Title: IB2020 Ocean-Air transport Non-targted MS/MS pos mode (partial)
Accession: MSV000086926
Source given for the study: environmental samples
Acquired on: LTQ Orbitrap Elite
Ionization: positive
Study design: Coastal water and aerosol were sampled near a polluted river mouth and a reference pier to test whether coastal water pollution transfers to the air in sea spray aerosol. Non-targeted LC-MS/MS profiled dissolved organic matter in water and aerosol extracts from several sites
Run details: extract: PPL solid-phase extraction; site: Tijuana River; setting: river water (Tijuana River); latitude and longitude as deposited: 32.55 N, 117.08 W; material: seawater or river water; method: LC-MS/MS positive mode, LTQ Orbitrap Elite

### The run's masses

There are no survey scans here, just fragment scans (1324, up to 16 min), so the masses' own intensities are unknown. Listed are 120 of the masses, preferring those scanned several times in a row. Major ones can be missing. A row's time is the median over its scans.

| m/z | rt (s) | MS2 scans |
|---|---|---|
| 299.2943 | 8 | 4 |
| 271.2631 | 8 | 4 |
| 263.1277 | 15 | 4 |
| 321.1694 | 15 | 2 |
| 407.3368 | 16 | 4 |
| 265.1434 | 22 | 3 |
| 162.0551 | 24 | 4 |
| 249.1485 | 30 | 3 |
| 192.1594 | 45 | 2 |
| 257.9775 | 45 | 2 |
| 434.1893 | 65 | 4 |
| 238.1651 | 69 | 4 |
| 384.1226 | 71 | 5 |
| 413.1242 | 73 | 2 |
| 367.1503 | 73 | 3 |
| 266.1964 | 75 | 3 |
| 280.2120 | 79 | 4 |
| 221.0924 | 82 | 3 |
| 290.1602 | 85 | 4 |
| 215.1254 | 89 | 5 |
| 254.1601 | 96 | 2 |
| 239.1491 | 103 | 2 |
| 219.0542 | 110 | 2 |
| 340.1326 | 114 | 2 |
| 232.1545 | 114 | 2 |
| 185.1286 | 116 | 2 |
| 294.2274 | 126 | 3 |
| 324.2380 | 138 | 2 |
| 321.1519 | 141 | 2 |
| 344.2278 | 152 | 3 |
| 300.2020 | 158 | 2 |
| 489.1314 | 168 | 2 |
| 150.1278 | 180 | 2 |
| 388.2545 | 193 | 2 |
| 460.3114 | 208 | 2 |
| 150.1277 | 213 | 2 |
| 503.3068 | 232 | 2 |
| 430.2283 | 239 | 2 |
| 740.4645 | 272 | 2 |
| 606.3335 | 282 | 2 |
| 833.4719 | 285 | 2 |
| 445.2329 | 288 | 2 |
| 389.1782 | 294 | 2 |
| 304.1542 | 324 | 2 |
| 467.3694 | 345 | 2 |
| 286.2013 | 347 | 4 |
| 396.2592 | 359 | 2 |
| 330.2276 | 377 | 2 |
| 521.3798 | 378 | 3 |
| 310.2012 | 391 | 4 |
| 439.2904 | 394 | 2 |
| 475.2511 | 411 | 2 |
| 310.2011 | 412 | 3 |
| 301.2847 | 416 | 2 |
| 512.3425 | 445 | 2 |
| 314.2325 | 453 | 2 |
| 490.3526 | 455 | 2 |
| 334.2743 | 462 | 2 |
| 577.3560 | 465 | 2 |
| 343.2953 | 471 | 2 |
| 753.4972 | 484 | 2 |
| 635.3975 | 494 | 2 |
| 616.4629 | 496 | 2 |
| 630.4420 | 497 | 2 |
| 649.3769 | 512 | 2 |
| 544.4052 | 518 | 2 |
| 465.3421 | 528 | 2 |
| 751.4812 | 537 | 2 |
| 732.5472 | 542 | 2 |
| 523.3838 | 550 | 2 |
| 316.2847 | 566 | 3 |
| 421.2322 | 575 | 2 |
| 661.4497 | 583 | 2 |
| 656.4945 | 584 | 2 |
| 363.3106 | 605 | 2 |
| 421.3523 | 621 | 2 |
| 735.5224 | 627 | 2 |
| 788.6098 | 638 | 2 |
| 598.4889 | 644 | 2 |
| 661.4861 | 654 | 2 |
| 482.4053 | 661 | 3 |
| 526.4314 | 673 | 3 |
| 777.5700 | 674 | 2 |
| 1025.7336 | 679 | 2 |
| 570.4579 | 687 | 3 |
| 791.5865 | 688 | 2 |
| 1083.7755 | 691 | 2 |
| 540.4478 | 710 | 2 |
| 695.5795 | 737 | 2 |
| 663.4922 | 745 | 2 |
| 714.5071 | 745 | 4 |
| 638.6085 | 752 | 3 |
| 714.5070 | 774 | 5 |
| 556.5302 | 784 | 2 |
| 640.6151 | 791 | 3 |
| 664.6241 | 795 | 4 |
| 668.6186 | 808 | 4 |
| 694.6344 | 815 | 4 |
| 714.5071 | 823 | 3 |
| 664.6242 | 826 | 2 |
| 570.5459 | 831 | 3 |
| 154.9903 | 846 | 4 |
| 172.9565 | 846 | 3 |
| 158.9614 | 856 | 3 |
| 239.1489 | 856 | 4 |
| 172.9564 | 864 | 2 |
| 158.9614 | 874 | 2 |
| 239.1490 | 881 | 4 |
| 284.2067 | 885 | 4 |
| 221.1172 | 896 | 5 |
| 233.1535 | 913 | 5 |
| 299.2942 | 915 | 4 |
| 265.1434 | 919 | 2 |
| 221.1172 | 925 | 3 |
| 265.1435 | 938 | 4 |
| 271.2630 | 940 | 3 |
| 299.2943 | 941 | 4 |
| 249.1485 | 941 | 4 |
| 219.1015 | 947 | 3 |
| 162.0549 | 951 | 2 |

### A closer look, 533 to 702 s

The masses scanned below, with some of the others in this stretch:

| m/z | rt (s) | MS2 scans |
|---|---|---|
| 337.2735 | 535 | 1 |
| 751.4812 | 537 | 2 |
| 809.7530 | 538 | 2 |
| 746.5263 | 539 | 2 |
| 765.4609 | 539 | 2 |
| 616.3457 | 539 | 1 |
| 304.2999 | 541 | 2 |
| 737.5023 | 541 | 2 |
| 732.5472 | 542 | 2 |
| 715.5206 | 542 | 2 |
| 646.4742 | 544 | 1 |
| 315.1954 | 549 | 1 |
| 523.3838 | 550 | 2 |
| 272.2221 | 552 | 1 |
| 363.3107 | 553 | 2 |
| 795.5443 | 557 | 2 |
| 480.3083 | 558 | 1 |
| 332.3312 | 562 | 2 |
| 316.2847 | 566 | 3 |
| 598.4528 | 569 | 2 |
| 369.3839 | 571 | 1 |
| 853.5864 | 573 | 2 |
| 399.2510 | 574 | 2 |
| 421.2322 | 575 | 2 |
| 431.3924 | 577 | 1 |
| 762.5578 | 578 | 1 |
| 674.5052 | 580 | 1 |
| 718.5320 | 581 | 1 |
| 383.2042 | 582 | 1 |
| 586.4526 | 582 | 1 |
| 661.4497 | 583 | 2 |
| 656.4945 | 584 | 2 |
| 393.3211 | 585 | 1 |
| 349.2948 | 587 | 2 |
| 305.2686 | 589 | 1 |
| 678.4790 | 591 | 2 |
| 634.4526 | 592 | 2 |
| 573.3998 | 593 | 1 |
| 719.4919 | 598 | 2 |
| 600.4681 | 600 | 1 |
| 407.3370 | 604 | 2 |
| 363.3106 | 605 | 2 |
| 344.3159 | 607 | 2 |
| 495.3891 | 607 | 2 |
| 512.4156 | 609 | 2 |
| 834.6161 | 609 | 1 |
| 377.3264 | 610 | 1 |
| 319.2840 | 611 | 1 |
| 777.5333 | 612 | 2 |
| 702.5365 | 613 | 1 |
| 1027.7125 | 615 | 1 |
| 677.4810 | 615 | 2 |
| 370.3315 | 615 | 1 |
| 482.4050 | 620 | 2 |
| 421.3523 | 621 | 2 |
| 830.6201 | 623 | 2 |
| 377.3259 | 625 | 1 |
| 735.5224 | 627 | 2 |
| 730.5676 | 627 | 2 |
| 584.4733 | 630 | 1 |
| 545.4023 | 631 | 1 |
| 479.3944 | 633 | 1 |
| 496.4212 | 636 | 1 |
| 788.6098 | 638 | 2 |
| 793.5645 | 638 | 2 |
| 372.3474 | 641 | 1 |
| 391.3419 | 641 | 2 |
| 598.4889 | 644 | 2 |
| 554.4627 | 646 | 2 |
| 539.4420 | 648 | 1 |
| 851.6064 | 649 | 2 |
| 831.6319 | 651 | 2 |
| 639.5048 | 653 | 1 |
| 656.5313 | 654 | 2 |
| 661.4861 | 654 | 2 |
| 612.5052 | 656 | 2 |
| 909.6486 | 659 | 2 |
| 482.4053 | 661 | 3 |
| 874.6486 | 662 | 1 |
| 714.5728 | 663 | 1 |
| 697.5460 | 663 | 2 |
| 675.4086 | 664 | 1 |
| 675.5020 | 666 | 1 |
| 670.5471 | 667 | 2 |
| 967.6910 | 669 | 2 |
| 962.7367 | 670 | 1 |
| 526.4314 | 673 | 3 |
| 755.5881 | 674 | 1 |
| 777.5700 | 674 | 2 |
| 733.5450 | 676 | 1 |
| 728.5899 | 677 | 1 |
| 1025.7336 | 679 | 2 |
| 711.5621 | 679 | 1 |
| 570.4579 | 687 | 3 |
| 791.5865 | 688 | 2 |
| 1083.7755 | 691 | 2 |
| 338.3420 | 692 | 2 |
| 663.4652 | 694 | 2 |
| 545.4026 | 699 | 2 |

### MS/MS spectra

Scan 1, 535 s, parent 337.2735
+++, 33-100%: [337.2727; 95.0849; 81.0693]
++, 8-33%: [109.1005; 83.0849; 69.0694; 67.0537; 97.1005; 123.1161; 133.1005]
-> Tentatively the lipid MG 18:2 (C21H38O4, [M+H-H2O]+). Confidence 0.58.
Assigned peaks:
  67.0537 = C5H7+
  69.0694 = C5H9+
  81.0693 = C6H9+
  83.0849 = C6H11+
  95.0849 = C7H11+
  97.1005 = C7H13+
  109.1005 = C8H13+
  123.1161 = C9H15+
  133.1005 = C10H13+
  337.2727 = precursor

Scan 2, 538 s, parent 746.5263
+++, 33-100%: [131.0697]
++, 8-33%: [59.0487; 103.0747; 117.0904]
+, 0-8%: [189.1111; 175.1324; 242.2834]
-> Ion C36H76NO14+, likely [M+NH4]+ of C36H72O14; structure open. Confidence 0.94.
Assigned peaks:
  59.0487 = C3H7O+
  103.0747 = C5H11O2+
  117.0904 = C6H13O2+
  131.0697 = C6H11O3+
Structure candidates for C36H72O14 [M+NH4]+, most likely first:
  CC(O)COC(C)COC(C)COC(C)COC(C)COC(C)COC(C)COC(C)COC(C)COC(C)COC(C)COCCC(=O)O, p=0.16
  other, p=0.84

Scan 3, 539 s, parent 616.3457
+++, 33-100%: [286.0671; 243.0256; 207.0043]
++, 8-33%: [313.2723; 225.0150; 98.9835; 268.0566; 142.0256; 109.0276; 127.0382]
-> Ion C27H55NO12P+, likely [M+H]+ of C27H54NO12P; structure open. Confidence 0.99.
Assigned peaks:
  98.9835 = H4O4P+
  109.0276 = C6H5O2+
  127.0382 = C6H7O3+
  142.0256 = C2H9NO4P+
  207.0043 = C6H8O6P+
  225.0150 = C6H10O7P+
  243.0256 = C6H12O8P+
  268.0566 = C8H15NO7P+
  286.0671 = C8H17NO8P+
  313.2723 = C19H37O3+

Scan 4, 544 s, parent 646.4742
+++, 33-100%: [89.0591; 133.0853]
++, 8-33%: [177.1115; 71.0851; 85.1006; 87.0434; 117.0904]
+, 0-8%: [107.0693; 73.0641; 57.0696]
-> Ion C31H68NO12+, likely [M+NH4]+ of C31H64O12; structure open. Confidence 0.98. Likely class: Organooxygen compounds.
Assigned peaks:
  57.0696 = C4H9+
  71.0851 = C5H11+
  73.0641 = C4H9O+
  85.1006 = C6H13+
  87.0434 = C4H7O2+
  89.0591 = C4H9O2+
  107.0693 = C4H11O3+
  117.0904 = C6H13O2+
  133.0853 = C6H13O3+
  177.1115 = C8H17O4+
Structure candidates for C31H64O12 [M+NH4]+, most likely first:
  CCCCCCCCCOCCOCCOCCOCCOCCOCCOCCOCCOCCOCCOCCO, p=0.45
  other, p=0.55

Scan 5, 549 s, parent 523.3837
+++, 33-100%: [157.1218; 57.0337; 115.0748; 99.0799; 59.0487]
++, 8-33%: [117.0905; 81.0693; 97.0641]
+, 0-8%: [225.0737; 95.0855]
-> Ion C27H55O9+, likely [M+H]+ of C27H54O9; structure open. Confidence 0.91.
Assigned peaks:
  57.0337 = C3H5O+
  59.0487 = C3H7O+
  81.0693 = C6H9+
  95.0855 = C7H11+
  97.0641 = C6H9O+
  99.0799 = C6H11O+
  115.0748 = C6H11O2+
  117.0905 = C6H13O2+
  157.1218 = C9H17O2+
Structure candidates, most likely first:
  PPG (9), CC(O)COC(C)COC(C)COC(C)COC(C)COC(C)COC(C)COC(C)COC(C)CO as [M+H-H2O]+, p=0.16
  C=CCOCC(C)OCC(C)OCC(C)OCC(C)OCC(C)OCC(C)OCC(C)OCC(C)O as [M+H]+ (in silico), p=0.14
  C=CCOC(C)COC(C)COC(C)COC(C)COC(C)COC(C)COC(C)COC(C)CO as [M+H]+ (in silico), p=0.03
  other, p=0.67

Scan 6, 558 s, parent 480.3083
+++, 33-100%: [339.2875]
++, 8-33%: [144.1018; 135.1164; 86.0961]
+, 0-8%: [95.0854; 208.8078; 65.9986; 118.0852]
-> Fragments are those of a lysophosphatidylethanolamine. Mass fits LPE 18:1, C23H46NO7P, as [M+H]+.
Assigned peaks:
  95.0854 = C7H11+
  118.0852 = C5H12NO2+
  135.1164 = C10H15+
  144.1018 = C7H14NO2+
  339.2875 = C21H39O3+

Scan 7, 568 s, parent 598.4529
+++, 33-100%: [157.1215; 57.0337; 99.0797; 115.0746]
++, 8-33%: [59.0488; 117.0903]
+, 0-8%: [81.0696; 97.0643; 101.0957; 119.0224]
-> Ion C30H64NO10+, likely [M+NH4]+ of C30H60O10; structure open. Confidence 0.93.
Assigned peaks:
  57.0337 = C3H5O+
  59.0488 = C3H7O+
  81.0696 = C6H9+
  97.0643 = C6H9O+
  99.0797 = C6H11O+
  101.0957 = C6H13O+
  115.0746 = C6H11O2+
  117.0903 = C6H13O2+
  157.1215 = C9H17O2+
Structure candidates for C30H60O10 [M+NH4]+, most likely first:
  C=CCOCC(C)OCC(C)OCC(C)OCC(C)OCC(C)OCC(C)OCC(C)OCC(C)OCC(C)O (in silico), p=0.18
  C=CCOC(C)COC(C)COC(C)COC(C)COC(C)COC(C)COC(C)COC(C)COC(C)CO (in silico), p=0.05
  other, p=0.77

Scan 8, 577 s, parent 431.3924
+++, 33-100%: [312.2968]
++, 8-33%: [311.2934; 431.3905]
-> The ion is C25H52NO4+. The selected precursor is its M+1 isotope peak.

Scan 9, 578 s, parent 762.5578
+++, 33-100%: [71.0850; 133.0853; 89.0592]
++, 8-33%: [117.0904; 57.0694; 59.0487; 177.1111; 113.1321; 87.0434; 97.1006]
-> Ion C37H80NO14+, likely [M+NH4]+ of C37H76O14; structure open. Confidence 0.92.
Assigned peaks:
  57.0694 = C4H9+
  59.0487 = C3H7O+
  71.0850 = C5H11+
  87.0434 = C4H7O2+
  89.0592 = C4H9O2+
  97.1006 = C7H13+
  113.1321 = C8H17+
  117.0904 = C6H13O2+
  133.0853 = C6H13O3+
  177.1111 = C8H17O4+
Structure candidates for C37H76O14 [M+NH4]+, most likely first:
  CCCCCCCCOCC(C)OCC(C)OCC(C)OCCOCCOCCOCCOCCOCCOCCOCCOCCOCCO (in silico), p=0.19
  CCCCCCCCCCCOCCOCCOCCOCCOCCOCCOCCOCCOCCOCCOCCOCCOCCO, p=0.08
  other, p=0.73

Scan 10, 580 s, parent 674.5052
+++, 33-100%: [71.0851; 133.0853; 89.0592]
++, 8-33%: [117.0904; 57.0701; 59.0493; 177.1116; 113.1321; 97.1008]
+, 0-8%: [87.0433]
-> Ion C33H72NO12+, likely [M+NH4]+ of C33H68O12; structure open. Confidence 0.98.
Assigned peaks:
  57.0701 = C4H9+
  59.0493 = C3H7O+
  71.0851 = C5H11+
  87.0433 = C4H7O2+
  89.0592 = C4H9O2+
  97.1008 = C7H13+
  113.1321 = C8H17+
  117.0904 = C6H13O2+
  133.0853 = C6H13O3+
  177.1116 = C8H17O4+
Structure candidates for C33H68O12 [M+NH4]+, most likely first:
  CCCCCCCCOCC(C)OCC(C)OCC(C)OCCOCCOCCOCCOCCOCCOCCOCCO (in silico), p=0.21
  CCCCCCCCCCCOCCOCCOCCOCCOCCOCCOCCOCCOCCOCCOCCO, p=0.04
  other, p=0.75

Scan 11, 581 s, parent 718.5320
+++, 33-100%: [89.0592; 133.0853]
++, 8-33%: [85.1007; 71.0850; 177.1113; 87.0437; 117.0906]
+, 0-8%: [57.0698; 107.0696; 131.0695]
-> Ion C35H76NO13+, likely [M+NH4]+ of C35H72O13; structure open. Confidence 0.97. Likely class: Organooxygen compounds.
Assigned peaks:
  57.0698 = C4H9+
  71.0850 = C5H11+
  85.1007 = C6H13+
  87.0437 = C4H7O2+
  89.0592 = C4H9O2+
  107.0696 = C4H11O3+
  117.0906 = C6H13O2+
  131.0695 = C6H11O3+
  133.0853 = C6H13O3+
  177.1113 = C8H17O4+
Structure candidates for C35H72O13 [M+NH4]+, most likely first:
  CCCCCCCCCCCOCCOCCOCCOCCOCCOCCOCCOCCOCCOCCOCCOCCO, p=0.48
  other, p=0.52

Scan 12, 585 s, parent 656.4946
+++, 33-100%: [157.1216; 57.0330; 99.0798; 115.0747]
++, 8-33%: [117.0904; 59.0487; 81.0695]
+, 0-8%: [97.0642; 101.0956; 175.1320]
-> Ion C33H70NO11+, likely [M+NH4]+ of C33H66O11; structure open. Confidence 0.94.
Assigned peaks:
  57.0330 = C3H5O+
  59.0487 = C3H7O+
  81.0695 = C6H9+
  97.0642 = C6H9O+
  99.0798 = C6H11O+
  101.0956 = C6H13O+
  115.0747 = C6H11O2+
  117.0904 = C6H13O2+
  157.1216 = C9H17O2+
  175.1320 = C9H19O3+
Structure candidates for C33H66O11 [M+NH4]+, most likely first:
  C=CCOCC(C)OCC(C)OCC(C)OCC(C)OCC(C)OCC(C)OCC(C)OCC(C)OCC(C)OCC(C)O (in silico), p=0.10
  C=CCOC(C)COC(C)COC(C)COC(C)COC(C)COC(C)COC(C)COC(C)COC(C)COC(C)CO (in silico), p=0.08
  CCC(C)(C)C(=O)OCC(C)OCC(C)OCC(C)OCC(C)OCC(C)OCC(C)OCC(C)OCC(C)OCC(C)O, p=0.03
  C=CCOCCCOCCCOCCCOCCCOCCCOCCCOCCCOCCCOCCCOCC(C)O, p=0.03
  other, p=0.76

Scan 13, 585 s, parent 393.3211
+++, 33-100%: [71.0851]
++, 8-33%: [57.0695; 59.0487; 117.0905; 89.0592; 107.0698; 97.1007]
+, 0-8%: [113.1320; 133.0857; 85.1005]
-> Ion C21H45O6+, likely [M+H]+ of C21H44O6; structure open. Confidence 0.91. Likely class: Organooxygen compounds.
Assigned peaks:
  57.0695 = C4H9+
  59.0487 = C3H7O+
  71.0851 = C5H11+
  85.1005 = C6H13+
  97.1007 = C7H13+
  107.0698 = C4H11O3+
  113.1320 = C8H17+
  117.0905 = C6H13O2+
Structure candidates for C21H44O6 [M+H]+, most likely first:
  CCCCCCCCOCC(C)OCC(C)OCC(C)OCCOCCO (in silico), p=0.15
  CCCCC(CC)COCC(C)OCC(C)OCC(C)OCCOCCO (in silico), p=0.05
  other, p=0.80

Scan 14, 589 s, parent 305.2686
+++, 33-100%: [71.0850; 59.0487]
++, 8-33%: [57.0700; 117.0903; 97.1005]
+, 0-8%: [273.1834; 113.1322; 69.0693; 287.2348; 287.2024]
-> Ion C17H37O4+, likely [M+H]+ of C17H36O4; structure open. Confidence 0.92.
Assigned peaks:
  57.0700 = C4H9+
  59.0487 = C3H7O+
  69.0693 = C5H9+
  71.0850 = C5H11+
  97.1005 = C7H13+
  113.1322 = C8H17+
  117.0903 = C6H13O2+
Structure candidates for C17H36O4 [M+H]+, most likely first:
  CCCCC(CC)COCC(C)OCC(C)OCC(C)O, p=0.09
  2-[2-(2-undecoxyethoxy)ethoxy]ethanol, CCCCCCCCCCCOCCOCCOCCO, p=0.07
  2-[2-[2-(2-ethylhexoxy)propoxy]propoxy]propan-1-ol, CCCCC(CC)COC(C)COC(C)COC(C)CO, p=0.06
  other, p=0.78

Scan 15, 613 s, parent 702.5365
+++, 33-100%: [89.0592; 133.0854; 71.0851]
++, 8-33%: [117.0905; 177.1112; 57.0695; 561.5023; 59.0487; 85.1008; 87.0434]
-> Ion C35H76NO12+, likely [M+NH4]+ of C35H72O12; structure open. Confidence 0.92.
Assigned peaks:
  57.0695 = C4H9+
  59.0487 = C3H7O+
  71.0851 = C5H11+
  85.1008 = C6H13+
  87.0434 = C4H7O2+
  89.0592 = C4H9O2+
  117.0905 = C6H13O2+
  133.0854 = C6H13O3+
  177.1112 = C8H17O4+

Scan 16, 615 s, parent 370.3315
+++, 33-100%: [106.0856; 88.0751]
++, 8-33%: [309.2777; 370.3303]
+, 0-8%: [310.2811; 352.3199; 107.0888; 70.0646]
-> Tentative: FA 18:1 amide of diethanolamine (C22H43NO3, [M+H]+). The chain is known only by its carbons and double bonds.
Assigned peaks:
  70.0646 = C4H8N+
  88.0751 = C4H10NO+
  106.0856 = C4H12NO2+
  309.2777 = C20H37O2+
  352.3199 = C22H42NO2+
  370.3303 = precursor

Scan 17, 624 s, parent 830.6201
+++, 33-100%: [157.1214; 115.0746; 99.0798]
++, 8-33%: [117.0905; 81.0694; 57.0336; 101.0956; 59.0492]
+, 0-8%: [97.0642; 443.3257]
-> Ion formula probably C42H88NO14+. Confidence 0.63.
Assigned peaks:
  57.0336 = C3H5O+
  59.0492 = C3H7O+
  81.0694 = C6H9+
  97.0642 = C6H9O+
  99.0798 = C6H11O+
  101.0956 = C6H13O+
  115.0746 = C6H11O2+
  117.0905 = C6H13O2+
  157.1214 = C9H17O2+
Structure candidates for C42H84O14 [M+NH4]+, most likely first:
  C=CCOCC(C)OCC(C)OCC(C)OCC(C)OCC(C)OCC(C)OCC(C)OCC(C)OCC(C)OCC(C)OCC(C)OCC(C)OCC(C)O (in silico), p=0.15
  other, p=0.85

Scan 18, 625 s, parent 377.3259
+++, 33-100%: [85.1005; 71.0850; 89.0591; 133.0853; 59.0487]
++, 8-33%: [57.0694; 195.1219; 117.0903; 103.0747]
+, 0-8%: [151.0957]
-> Tentatively 2-[2-[2-(2-tridecoxyethoxy)ethoxy]ethoxy]ethanol, CCCCCCCCCCCCCOCCOCCOCCOCCO or a related isomer (C21H44O5, [M+H]+). Confidence 0.51.
Assigned peaks:
  57.0694 = C4H9+
  59.0487 = C3H7O+
  71.0850 = C5H11+
  85.1005 = C6H13+
  103.0747 = C5H11O2+
  117.0903 = C6H13O2+
  151.0957 = C6H15O4+
  195.1219 = C8H19O5+
Structure candidates for C21H44O5 [M+H]+, most likely first:
  2-[2-[2-(2-tridecoxyethoxy)ethoxy]ethoxy]ethanol, CCCCCCCCCCCCCOCCOCCOCCOCCO, p=0.35
  other, p=0.65

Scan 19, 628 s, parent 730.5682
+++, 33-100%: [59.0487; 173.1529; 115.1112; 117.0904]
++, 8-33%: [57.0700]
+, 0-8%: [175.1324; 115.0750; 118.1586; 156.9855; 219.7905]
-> Ion C37H80NO12+, likely [M+NH4]+ of C37H76O12; structure open. Confidence 0.86. Likely class: Organooxygen compounds.
Assigned peaks:
  57.0700 = C4H9+
  59.0487 = C3H7O+
  115.0750 = C6H11O2+
  115.1112 = C7H15O+
  117.0904 = C6H13O2+
  173.1529 = C10H21O2+
  175.1324 = C9H19O3+
Structure candidates for C37H76O12 [M+NH4]+, most likely first:
  CCCCOCC(C)OCC(C)OCC(C)OCC(C)OCC(C)OCC(C)OCC(C)OCC(C)OCC(C)OCC(C)OCC(C)O, p=0.35
  CCCCOC(C)COC(C)COC(C)COC(C)COC(C)COC(C)COC(C)COC(C)COC(C)COC(C)COC(C)CO, p=0.20
  CCCCOCCCOCCCOCCCOCCCOCCCOCCCOCCCOCCCOCCCOCCCOCCCO, p=0.03
  other, p=0.42

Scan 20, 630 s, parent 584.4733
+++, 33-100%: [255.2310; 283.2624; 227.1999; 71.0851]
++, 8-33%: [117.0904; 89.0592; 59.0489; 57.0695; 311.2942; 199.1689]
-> Ion formula probably C30H66NO9+. Confidence 0.58.
Assigned peaks:
  57.0695 = C4H9+
  59.0489 = C3H7O+
  71.0851 = C5H11+
  89.0592 = C4H9O2+
  117.0904 = C6H13O2+
  199.1689 = C12H23O2+
  227.1999 = C14H27O2+
  255.2310 = C16H31O2+
  283.2624 = C18H35O2+
  311.2942 = C20H39O2+

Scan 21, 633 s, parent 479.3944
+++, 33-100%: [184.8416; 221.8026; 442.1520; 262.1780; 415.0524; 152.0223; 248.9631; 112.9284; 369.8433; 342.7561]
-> Ion formula probably C26H55O7+. This scan alone may not settle the call.

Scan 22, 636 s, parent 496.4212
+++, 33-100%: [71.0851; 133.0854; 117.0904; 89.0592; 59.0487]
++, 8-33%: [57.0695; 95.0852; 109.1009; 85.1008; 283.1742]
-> Tentatively 3,6,9,12,15,18-Hexaoxadotriacontan-1-ol, CCCCCCCCCCCCCCOCCOCCOCCOCCOCCOCCO or a related isomer (C26H54O7, [M+NH4]+). Confidence 0.51.
Assigned peaks:
  57.0695 = C4H9+
  59.0487 = C3H7O+
  71.0851 = C5H11+
  85.1008 = C6H13+
  95.0852 = C7H11+
  109.1009 = C8H13+
  117.0904 = C6H13O2+
  283.1742 = C12H27O7+
Structure candidates for C26H54O7 [M+NH4]+, most likely first:
  3,6,9,12,15,18-Hexaoxadotriacontan-1-ol, CCCCCCCCCCCCCCOCCOCCOCCOCCOCCOCCO, p=0.34
  CCCCCCCCCCCCCOCC(C)OCCOCCOCCOCCOCCO (in silico), p=0.03
  CCCCCCCCCCCCC(C)OCCOCCOCCOCCOCCOCCO (in silico), p=0.03
  other, p=0.60

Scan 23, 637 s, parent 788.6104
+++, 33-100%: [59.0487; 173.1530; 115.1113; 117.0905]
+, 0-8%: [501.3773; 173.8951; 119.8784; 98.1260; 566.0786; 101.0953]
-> Ion C40H86NO13+, likely [M+NH4]+ of C40H82O13; structure open. Confidence 0.85.
Assigned peaks:
  59.0487 = C3H7O+
  101.0953 = C6H13O+
  115.1113 = C7H15O+
  117.0905 = C6H13O2+
  173.1530 = C10H21O2+
Structure candidates for C40H82O13 [M+NH4]+, most likely first:
  CCCCOCC(C)OCC(C)OCC(C)OCC(C)OCC(C)OCC(C)OCC(C)OCC(C)OCC(C)OCC(C)OCC(C)OCC(C)O, p=0.40
  CCCCOC(C)COC(C)COC(C)COC(C)COC(C)COC(C)COC(C)COC(C)COC(C)COC(C)COC(C)COC(C)CO, p=0.26
  other, p=0.34

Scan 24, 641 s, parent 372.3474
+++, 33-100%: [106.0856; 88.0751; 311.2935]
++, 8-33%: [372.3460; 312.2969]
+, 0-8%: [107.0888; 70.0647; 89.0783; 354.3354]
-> [M+H]+ of C22H45NO3; probably N,N-bis(2-hydroxyethyl)octadecanamide, CCCCCCCCCCCCCCCCCC(=O)N(CCO)CCO or a near isomer. Confidence 0.77.
Assigned peaks:
  70.0647 = C4H8N+
  88.0751 = C4H10NO+
  106.0856 = C4H12NO2+
  311.2935 = C20H39O2+
  372.3460 = precursor

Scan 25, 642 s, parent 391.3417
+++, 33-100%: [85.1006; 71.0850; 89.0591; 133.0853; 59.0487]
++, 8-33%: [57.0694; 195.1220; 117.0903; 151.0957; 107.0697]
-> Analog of 3,6,9,12-Tetraoxatetracosan-1-ol (CCCCCCCCCCCCOCCOCCOCCOCCO); mass difference +28.0313, +C2H4. So [M+H]+ of C22H46O5. Treat the relationship as a lead only.
Assigned peaks:
  57.0694 = C4H9+
  71.0850 = C5H11+
  85.1006 = C6H13+
  107.0697 = C4H11O3+
  117.0903 = C6H13O2+
  151.0957 = C6H15O4+
  195.1220 = C8H19O5+

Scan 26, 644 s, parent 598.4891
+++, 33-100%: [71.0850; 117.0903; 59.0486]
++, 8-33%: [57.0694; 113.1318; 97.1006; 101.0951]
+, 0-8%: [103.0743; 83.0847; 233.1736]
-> Ion C31H68NO9+, likely [M+NH4]+ of C31H64O9; structure open. Confidence 0.90.
Assigned peaks:
  57.0694 = C4H9+
  59.0486 = C3H7O+
  71.0850 = C5H11+
  83.0847 = C6H11+
  97.1006 = C7H13+
  101.0951 = C6H13O+
  103.0743 = C5H11O2+
  113.1318 = C8H17+
  117.0903 = C6H13O2+
  233.1736 = C12H25O4+

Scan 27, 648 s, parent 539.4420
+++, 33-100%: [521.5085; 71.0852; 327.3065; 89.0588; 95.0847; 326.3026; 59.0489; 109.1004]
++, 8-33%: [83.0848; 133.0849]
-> Low-mass fragments fit 133.0849 C6H13O3+, 109.1004 C8H13+, 95.0847 C7H11+, 89.0588 C4H9O2+, 83.0848 C6H11+, 71.0852 C5H11+, 59.0489 C3H7O+.

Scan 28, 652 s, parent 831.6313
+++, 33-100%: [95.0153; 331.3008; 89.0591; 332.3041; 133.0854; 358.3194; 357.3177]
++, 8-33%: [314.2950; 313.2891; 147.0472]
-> Low-mass fragments fit 133.0854 C6H13O3+, 89.0591 C4H9O2+.

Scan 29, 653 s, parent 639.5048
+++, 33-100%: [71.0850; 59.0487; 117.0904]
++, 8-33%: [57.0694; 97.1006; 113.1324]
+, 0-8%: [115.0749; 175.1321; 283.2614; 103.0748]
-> Ion formula probably C34H71O10+. Confidence 0.51.
Assigned peaks:
  57.0694 = C4H9+
  59.0487 = C3H7O+
  71.0850 = C5H11+
  97.1006 = C7H13+
  103.0748 = C5H11O2+
  113.1324 = C8H17+
  115.0749 = C6H11O2+
  117.0904 = C6H13O2+
  175.1321 = C9H19O3+
  283.2614 = C18H35O2+

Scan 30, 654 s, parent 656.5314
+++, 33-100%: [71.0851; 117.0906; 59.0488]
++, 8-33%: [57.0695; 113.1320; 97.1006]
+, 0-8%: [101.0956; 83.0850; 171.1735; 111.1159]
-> Ion C34H74NO10+, likely [M+NH4]+ of C34H70O10; structure open. Confidence 0.83.
Assigned peaks:
  57.0695 = C4H9+
  59.0488 = C3H7O+
  71.0851 = C5H11+
  83.0850 = C6H11+
  97.1006 = C7H13+
  101.0956 = C6H13O+
  111.1159 = C8H15+
  113.1320 = C8H17+
  117.0906 = C6H13O2+
  171.1735 = C11H23O+

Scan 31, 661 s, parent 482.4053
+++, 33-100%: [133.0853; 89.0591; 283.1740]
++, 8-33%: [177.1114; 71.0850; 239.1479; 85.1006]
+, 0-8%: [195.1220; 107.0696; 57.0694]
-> Ion C25H56NO7+, likely [M+NH4]+ of C25H52O7; structure open. Confidence 0.89. Likely class: Organooxygen compounds.
Assigned peaks:
  57.0694 = C4H9+
  71.0850 = C5H11+
  85.1006 = C6H13+
  107.0696 = C4H11O3+
  195.1220 = C8H19O5+
  239.1479 = C10H23O6+
  283.1740 = C12H27O7+
Structure candidates for C25H52O7 [M+NH4]+, most likely first:
  CCCCCCCCCCCCCOCCOCCOCCOCCOCCOCCO, p=0.27
  CCCCCCCCCCCC(C)OCCOCCOCCOCCOCCOCCO (in silico), p=0.08
  other, p=0.65

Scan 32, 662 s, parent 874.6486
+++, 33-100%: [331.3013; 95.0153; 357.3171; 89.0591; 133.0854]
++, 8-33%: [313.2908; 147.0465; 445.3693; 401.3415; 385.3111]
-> Ion formula probably C44H92NO15+. This scan alone may not settle the call.

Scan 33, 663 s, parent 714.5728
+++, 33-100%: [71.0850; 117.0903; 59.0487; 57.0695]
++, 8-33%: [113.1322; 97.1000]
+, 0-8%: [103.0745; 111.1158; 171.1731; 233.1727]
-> Ion C37H80NO11+, likely [M+NH4]+ of C37H76O11; structure open. Confidence 0.74.
Assigned peaks:
  57.0695 = C4H9+
  59.0487 = C3H7O+
  71.0850 = C5H11+
  97.1000 = C7H13+
  103.0745 = C5H11O2+
  111.1158 = C8H15+
  113.1322 = C8H17+
  117.0903 = C6H13O2+
  171.1731 = C11H23O+

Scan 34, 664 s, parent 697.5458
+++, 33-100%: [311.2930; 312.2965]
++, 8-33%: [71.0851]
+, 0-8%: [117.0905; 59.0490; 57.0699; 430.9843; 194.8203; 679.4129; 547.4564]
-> Ion formula probably C37H77O11+. This ion alone may not settle the call. Confidence 0.73.
Assigned peaks:
  57.0699 = C4H9+
  59.0490 = C3H7O+
  71.0851 = C5H11+
  117.0905 = C6H13O2+
  311.2930 = C20H39O2+

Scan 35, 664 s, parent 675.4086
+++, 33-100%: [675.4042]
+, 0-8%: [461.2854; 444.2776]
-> Ion formula probably C36H60NaO10+. This ion alone may not settle the call. Confidence 0.75.
Assigned peaks:
  461.2854 = C25H42NaO6+
  675.4042 = precursor

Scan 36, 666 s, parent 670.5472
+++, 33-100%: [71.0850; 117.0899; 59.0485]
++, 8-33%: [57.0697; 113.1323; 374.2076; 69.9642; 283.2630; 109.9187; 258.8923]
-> Ion C35H76NO10+, likely [M+NH4]+ of C35H72O10; structure open. This scan alone may not settle the call. Confidence 0.92.
Assigned peaks:
  57.0697 = C4H9+
  59.0485 = C3H7O+
  71.0850 = C5H11+
  113.1323 = C8H17+
  117.0899 = C6H13O2+
Structure candidates for C35H72O10 [M+NH4]+, most likely first:
  CCCCCCCCCCCCOCC(C)OCC(C)OCC(C)OCC(C)OCC(C)OCCOCCOCCOCCO, p=0.44
  other, p=0.56

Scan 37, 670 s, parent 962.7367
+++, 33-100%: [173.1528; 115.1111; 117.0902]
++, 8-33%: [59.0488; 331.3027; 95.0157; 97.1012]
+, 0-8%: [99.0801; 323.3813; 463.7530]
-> Low-mass fragments fit 173.1528 C10H21O2+, 117.0902 C6H13O2+, 115.1111 C7H15O+, 99.0801 C6H11O+, 97.1012 C7H13+, 59.0488 C3H7O+.

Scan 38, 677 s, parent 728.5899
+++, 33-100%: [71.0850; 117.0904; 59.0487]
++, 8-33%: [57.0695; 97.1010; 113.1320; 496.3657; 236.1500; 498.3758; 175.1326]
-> Ion C38H82NO11+, likely [M+NH4]+ of C38H78O11; structure open. Confidence 0.91. Likely class: Organooxygen compounds.
Assigned peaks:
  57.0695 = C4H9+
  59.0487 = C3H7O+
  71.0850 = C5H11+
  97.1010 = C7H13+
  113.1320 = C8H17+
  117.0904 = C6H13O2+
  175.1326 = C9H19O3+
Structure candidates for C38H78O11 [M+NH4]+, most likely first:
  CCCCCCCCOC(C)COC(C)COC(C)COC(C)COC(C)COC(C)COC(C)COC(C)COC(C)COC(C)CO, p=0.14
  CCCCCCCCOCC(C)OCC(C)OCC(C)OCC(C)OCC(C)OCC(C)OCC(C)OCC(C)OCC(C)OCC(C)O (in silico), p=0.09
  other, p=0.77

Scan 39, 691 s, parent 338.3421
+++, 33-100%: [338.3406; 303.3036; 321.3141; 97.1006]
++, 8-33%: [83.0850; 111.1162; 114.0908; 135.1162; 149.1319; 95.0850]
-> [M+H]+ of FA 22:1 amide, C22H43NO; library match, given at the level the spectrum supports. The chain is known only by its carbons and double bonds.
Assigned peaks:
  83.0850 = C6H11+
  95.0850 = C7H11+
  97.1006 = C7H13+
  111.1162 = C8H15+
  114.0908 = C6H12NO+
  135.1162 = C10H15+
  149.1319 = C11H17+
  303.3036 = C22H39+
  321.3141 = C22H41O+
  338.3406 = precursor

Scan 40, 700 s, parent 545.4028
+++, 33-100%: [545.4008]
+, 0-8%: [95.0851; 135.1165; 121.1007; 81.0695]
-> Ion C28H58NaO8+, likely [M+Na]+ of C28H58O8; structure open. Confidence 0.91. Likely class: Organooxygen compounds. This ion alone may not settle the call.
Assigned peaks:
  81.0695 = C6H9+
  95.0851 = C7H11+
  121.1007 = C9H13+
  135.1165 = C10H15+
  545.4008 = precursor

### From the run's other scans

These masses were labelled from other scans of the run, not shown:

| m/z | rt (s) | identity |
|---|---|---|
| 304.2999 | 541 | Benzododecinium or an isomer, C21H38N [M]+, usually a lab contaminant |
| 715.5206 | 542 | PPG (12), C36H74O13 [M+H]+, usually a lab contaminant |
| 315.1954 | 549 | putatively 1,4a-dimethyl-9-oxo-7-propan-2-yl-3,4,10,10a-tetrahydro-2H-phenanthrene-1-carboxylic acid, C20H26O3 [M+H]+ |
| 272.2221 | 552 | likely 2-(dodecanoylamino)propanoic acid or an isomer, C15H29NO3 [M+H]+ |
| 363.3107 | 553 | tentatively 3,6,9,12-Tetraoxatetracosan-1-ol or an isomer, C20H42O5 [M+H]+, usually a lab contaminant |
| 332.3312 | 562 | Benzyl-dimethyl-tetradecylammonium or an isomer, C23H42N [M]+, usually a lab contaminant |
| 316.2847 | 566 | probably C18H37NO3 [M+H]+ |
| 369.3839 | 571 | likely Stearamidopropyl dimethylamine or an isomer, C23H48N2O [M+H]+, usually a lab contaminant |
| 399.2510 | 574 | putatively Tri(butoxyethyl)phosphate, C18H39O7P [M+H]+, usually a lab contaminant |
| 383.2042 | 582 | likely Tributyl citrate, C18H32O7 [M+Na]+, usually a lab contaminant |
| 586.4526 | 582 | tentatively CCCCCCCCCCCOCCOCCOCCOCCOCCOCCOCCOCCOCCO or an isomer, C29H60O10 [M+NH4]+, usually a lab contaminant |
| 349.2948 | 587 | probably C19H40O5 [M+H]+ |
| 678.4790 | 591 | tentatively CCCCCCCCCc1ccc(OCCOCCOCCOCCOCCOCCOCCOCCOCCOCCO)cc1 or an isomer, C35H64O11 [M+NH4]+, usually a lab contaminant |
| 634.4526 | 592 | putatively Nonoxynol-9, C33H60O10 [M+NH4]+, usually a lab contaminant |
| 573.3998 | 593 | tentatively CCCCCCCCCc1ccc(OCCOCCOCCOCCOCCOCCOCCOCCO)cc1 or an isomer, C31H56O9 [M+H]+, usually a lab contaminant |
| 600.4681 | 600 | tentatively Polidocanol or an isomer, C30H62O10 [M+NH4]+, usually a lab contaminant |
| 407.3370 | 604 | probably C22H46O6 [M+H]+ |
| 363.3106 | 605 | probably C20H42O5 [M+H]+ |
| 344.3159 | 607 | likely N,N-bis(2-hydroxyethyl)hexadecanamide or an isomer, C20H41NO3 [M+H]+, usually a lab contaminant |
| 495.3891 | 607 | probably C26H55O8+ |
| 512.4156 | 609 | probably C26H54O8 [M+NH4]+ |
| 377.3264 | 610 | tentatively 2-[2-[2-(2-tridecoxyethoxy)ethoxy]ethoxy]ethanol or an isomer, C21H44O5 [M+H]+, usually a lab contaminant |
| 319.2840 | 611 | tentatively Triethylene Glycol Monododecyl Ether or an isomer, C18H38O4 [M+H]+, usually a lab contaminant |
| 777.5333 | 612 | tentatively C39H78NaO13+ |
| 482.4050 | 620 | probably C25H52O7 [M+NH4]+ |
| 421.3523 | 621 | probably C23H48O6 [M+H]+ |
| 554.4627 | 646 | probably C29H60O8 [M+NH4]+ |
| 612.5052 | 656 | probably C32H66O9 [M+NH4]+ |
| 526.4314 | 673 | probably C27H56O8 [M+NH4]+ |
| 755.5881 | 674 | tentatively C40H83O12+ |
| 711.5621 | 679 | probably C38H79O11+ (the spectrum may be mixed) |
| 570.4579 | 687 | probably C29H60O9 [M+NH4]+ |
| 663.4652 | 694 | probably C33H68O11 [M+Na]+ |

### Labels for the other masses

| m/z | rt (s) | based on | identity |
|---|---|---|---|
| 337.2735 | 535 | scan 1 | tentatively MG 18:2, C21H38O4 [M+H-H2O]+ |
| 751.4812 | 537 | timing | probably [M+Na]+ of the molecule that gives 746.5263 (C36H72O14) |
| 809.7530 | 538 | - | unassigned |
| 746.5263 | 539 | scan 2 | probably C36H72O14 [M+NH4]+ |
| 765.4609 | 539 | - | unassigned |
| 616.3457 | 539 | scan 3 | probably C27H54NO12P [M+H]+ |
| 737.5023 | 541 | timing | probably [M+Na]+ of the molecule that gives 715.5206 (PPG (12)), usually a lab contaminant |
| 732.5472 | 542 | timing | probably [M+NH4]+ of the molecule that gives 715.5206 (PPG (12)), usually a lab contaminant |
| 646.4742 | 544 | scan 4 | probably C31H64O12 [M+NH4]+ |
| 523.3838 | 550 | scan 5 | probably C27H54O9 [M+H]+ |
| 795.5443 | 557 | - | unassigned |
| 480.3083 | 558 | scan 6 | LPE 18:1, C23H46NO7P [M+H]+ |
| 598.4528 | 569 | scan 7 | probably C30H60O10 [M+NH4]+ |
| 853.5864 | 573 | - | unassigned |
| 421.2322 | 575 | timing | probably [M+Na]+ of the molecule that gives 399.2510 (putatively Tri(butoxyethyl)phosphate), usually a lab contaminant |
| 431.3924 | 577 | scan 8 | perhaps an isotope peak of C25H52NO4+ |
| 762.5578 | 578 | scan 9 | probably C37H76O14 [M+NH4]+ |
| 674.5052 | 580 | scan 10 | probably C33H68O12 [M+NH4]+ |
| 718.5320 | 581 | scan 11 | probably C35H72O13 [M+NH4]+ |
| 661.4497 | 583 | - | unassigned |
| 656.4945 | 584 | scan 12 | probably C33H66O11 [M+NH4]+ |
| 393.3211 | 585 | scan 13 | probably C21H44O6 [M+H]+ |
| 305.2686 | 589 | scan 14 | probably C17H36O4 [M+H]+ |
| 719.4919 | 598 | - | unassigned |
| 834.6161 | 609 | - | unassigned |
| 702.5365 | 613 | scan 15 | probably C35H72O12 [M+NH4]+ |
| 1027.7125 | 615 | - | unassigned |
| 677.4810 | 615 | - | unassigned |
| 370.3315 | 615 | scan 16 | tentatively FA 18:1 amide of diethanolamine or an isomer, C22H43NO3 [M+H]+, usually a lab contaminant |
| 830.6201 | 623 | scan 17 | tentatively C42H88NO14+ |
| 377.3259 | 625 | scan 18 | tentatively 2-[2-[2-(2-tridecoxyethoxy)ethoxy]ethoxy]ethanol or an isomer, C21H44O5 [M+H]+, usually a lab contaminant |
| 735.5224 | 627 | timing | probably [M+Na]+ of the molecule that gives 730.5676 (C37H76O12) |
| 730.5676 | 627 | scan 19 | probably C37H76O12 [M+NH4]+ |
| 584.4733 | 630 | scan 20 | tentatively C30H66NO9+ |
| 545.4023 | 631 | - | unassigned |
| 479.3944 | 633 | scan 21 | tentatively C26H55O7+ |
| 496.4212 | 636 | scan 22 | tentatively 3,6,9,12,15,18-Hexaoxadotriacontan-1-ol or an isomer, C26H54O7 [M+NH4]+, usually a lab contaminant |
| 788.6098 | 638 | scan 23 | probably C40H82O13 [M+NH4]+ |
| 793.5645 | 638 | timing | probably [M+Na]+ of the molecule that gives 788.6098 (C40H82O13) |
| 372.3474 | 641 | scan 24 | likely N,N-bis(2-hydroxyethyl)octadecanamide or an isomer, C22H45NO3 [M+H]+, usually a lab contaminant |
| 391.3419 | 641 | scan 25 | probably C22H46O5 [M+H]+ |
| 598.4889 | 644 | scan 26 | probably C31H64O9 [M+NH4]+ |
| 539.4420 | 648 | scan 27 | unassigned |
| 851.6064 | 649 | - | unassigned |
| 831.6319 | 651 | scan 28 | unassigned |
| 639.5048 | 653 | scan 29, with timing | probably [M+H]+ of the molecule that gives 656.5313 (C34H70O10) |
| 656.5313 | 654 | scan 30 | probably C34H70O10 [M+NH4]+ |
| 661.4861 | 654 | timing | probably [M+Na]+ of the molecule that gives 656.5313 (C34H70O10) |
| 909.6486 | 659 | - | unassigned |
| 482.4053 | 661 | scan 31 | probably C25H52O7 [M+NH4]+ |
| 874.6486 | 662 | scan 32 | tentatively C44H92NO15+ |
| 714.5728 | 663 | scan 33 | probably C37H76O11 [M+NH4]+ |
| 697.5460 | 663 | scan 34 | tentatively C37H77O11+ |
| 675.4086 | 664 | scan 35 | tentatively C36H60NaO10+ |
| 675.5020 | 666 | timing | probably [M+Na]+ of the molecule that gives 670.5471 (C35H72O10) |
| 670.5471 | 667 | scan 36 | probably C35H72O10 [M+NH4]+ |
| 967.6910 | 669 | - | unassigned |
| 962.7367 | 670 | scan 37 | unassigned |
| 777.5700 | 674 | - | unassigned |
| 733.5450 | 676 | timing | probably [M+Na]+ of the molecule that gives 728.5899 (C38H78O11) |
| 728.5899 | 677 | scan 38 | probably C38H78O11 [M+NH4]+ |
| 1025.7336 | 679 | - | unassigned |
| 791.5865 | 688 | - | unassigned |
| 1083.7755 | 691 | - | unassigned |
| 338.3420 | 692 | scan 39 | putatively FA 22:1 amide, C22H43NO [M+H]+, usually a lab contaminant |
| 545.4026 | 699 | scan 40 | probably C28H58O8 [M+Na]+ |

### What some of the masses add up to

- At 539 s, 2 masses probably come from one molecule, C36H72O14: 746.5263 [M+NH4]+ and 751.4812 [M+Na]+.
- At 542 s, 3 masses probably come from one molecule, PPG (12) (C36H74O13), usually a lab contaminant: 715.5206 [M+H]+, 737.5023 [M+Na]+ and 732.5472 [M+NH4]+.
- At 574 s, 2 masses probably come from one molecule, putatively Tri(butoxyethyl)phosphate (C18H39O7P), usually a lab contaminant: 399.2510 [M+H]+ and 421.2322 [M+Na]+.
- At 627 s, 2 masses probably come from one molecule, C37H76O12: 730.5676 [M+NH4]+ and 735.5224 [M+Na]+.
- At 638 s, 2 masses probably come from one molecule, C40H82O13: 788.6098 [M+NH4]+ and 793.5645 [M+Na]+.
- At 654 s, 3 masses probably come from one molecule, C34H70O10: 656.5313 [M+NH4]+, 639.5048 [M+H]+ and 661.4861 [M+Na]+.
- At 667 s, 2 masses probably come from one molecule, C35H72O10: 670.5471 [M+NH4]+ and 675.5020 [M+Na]+.
- At 677 s, 2 masses probably come from one molecule, C38H78O11: 728.5899 [M+NH4]+ and 733.5450 [M+Na]+.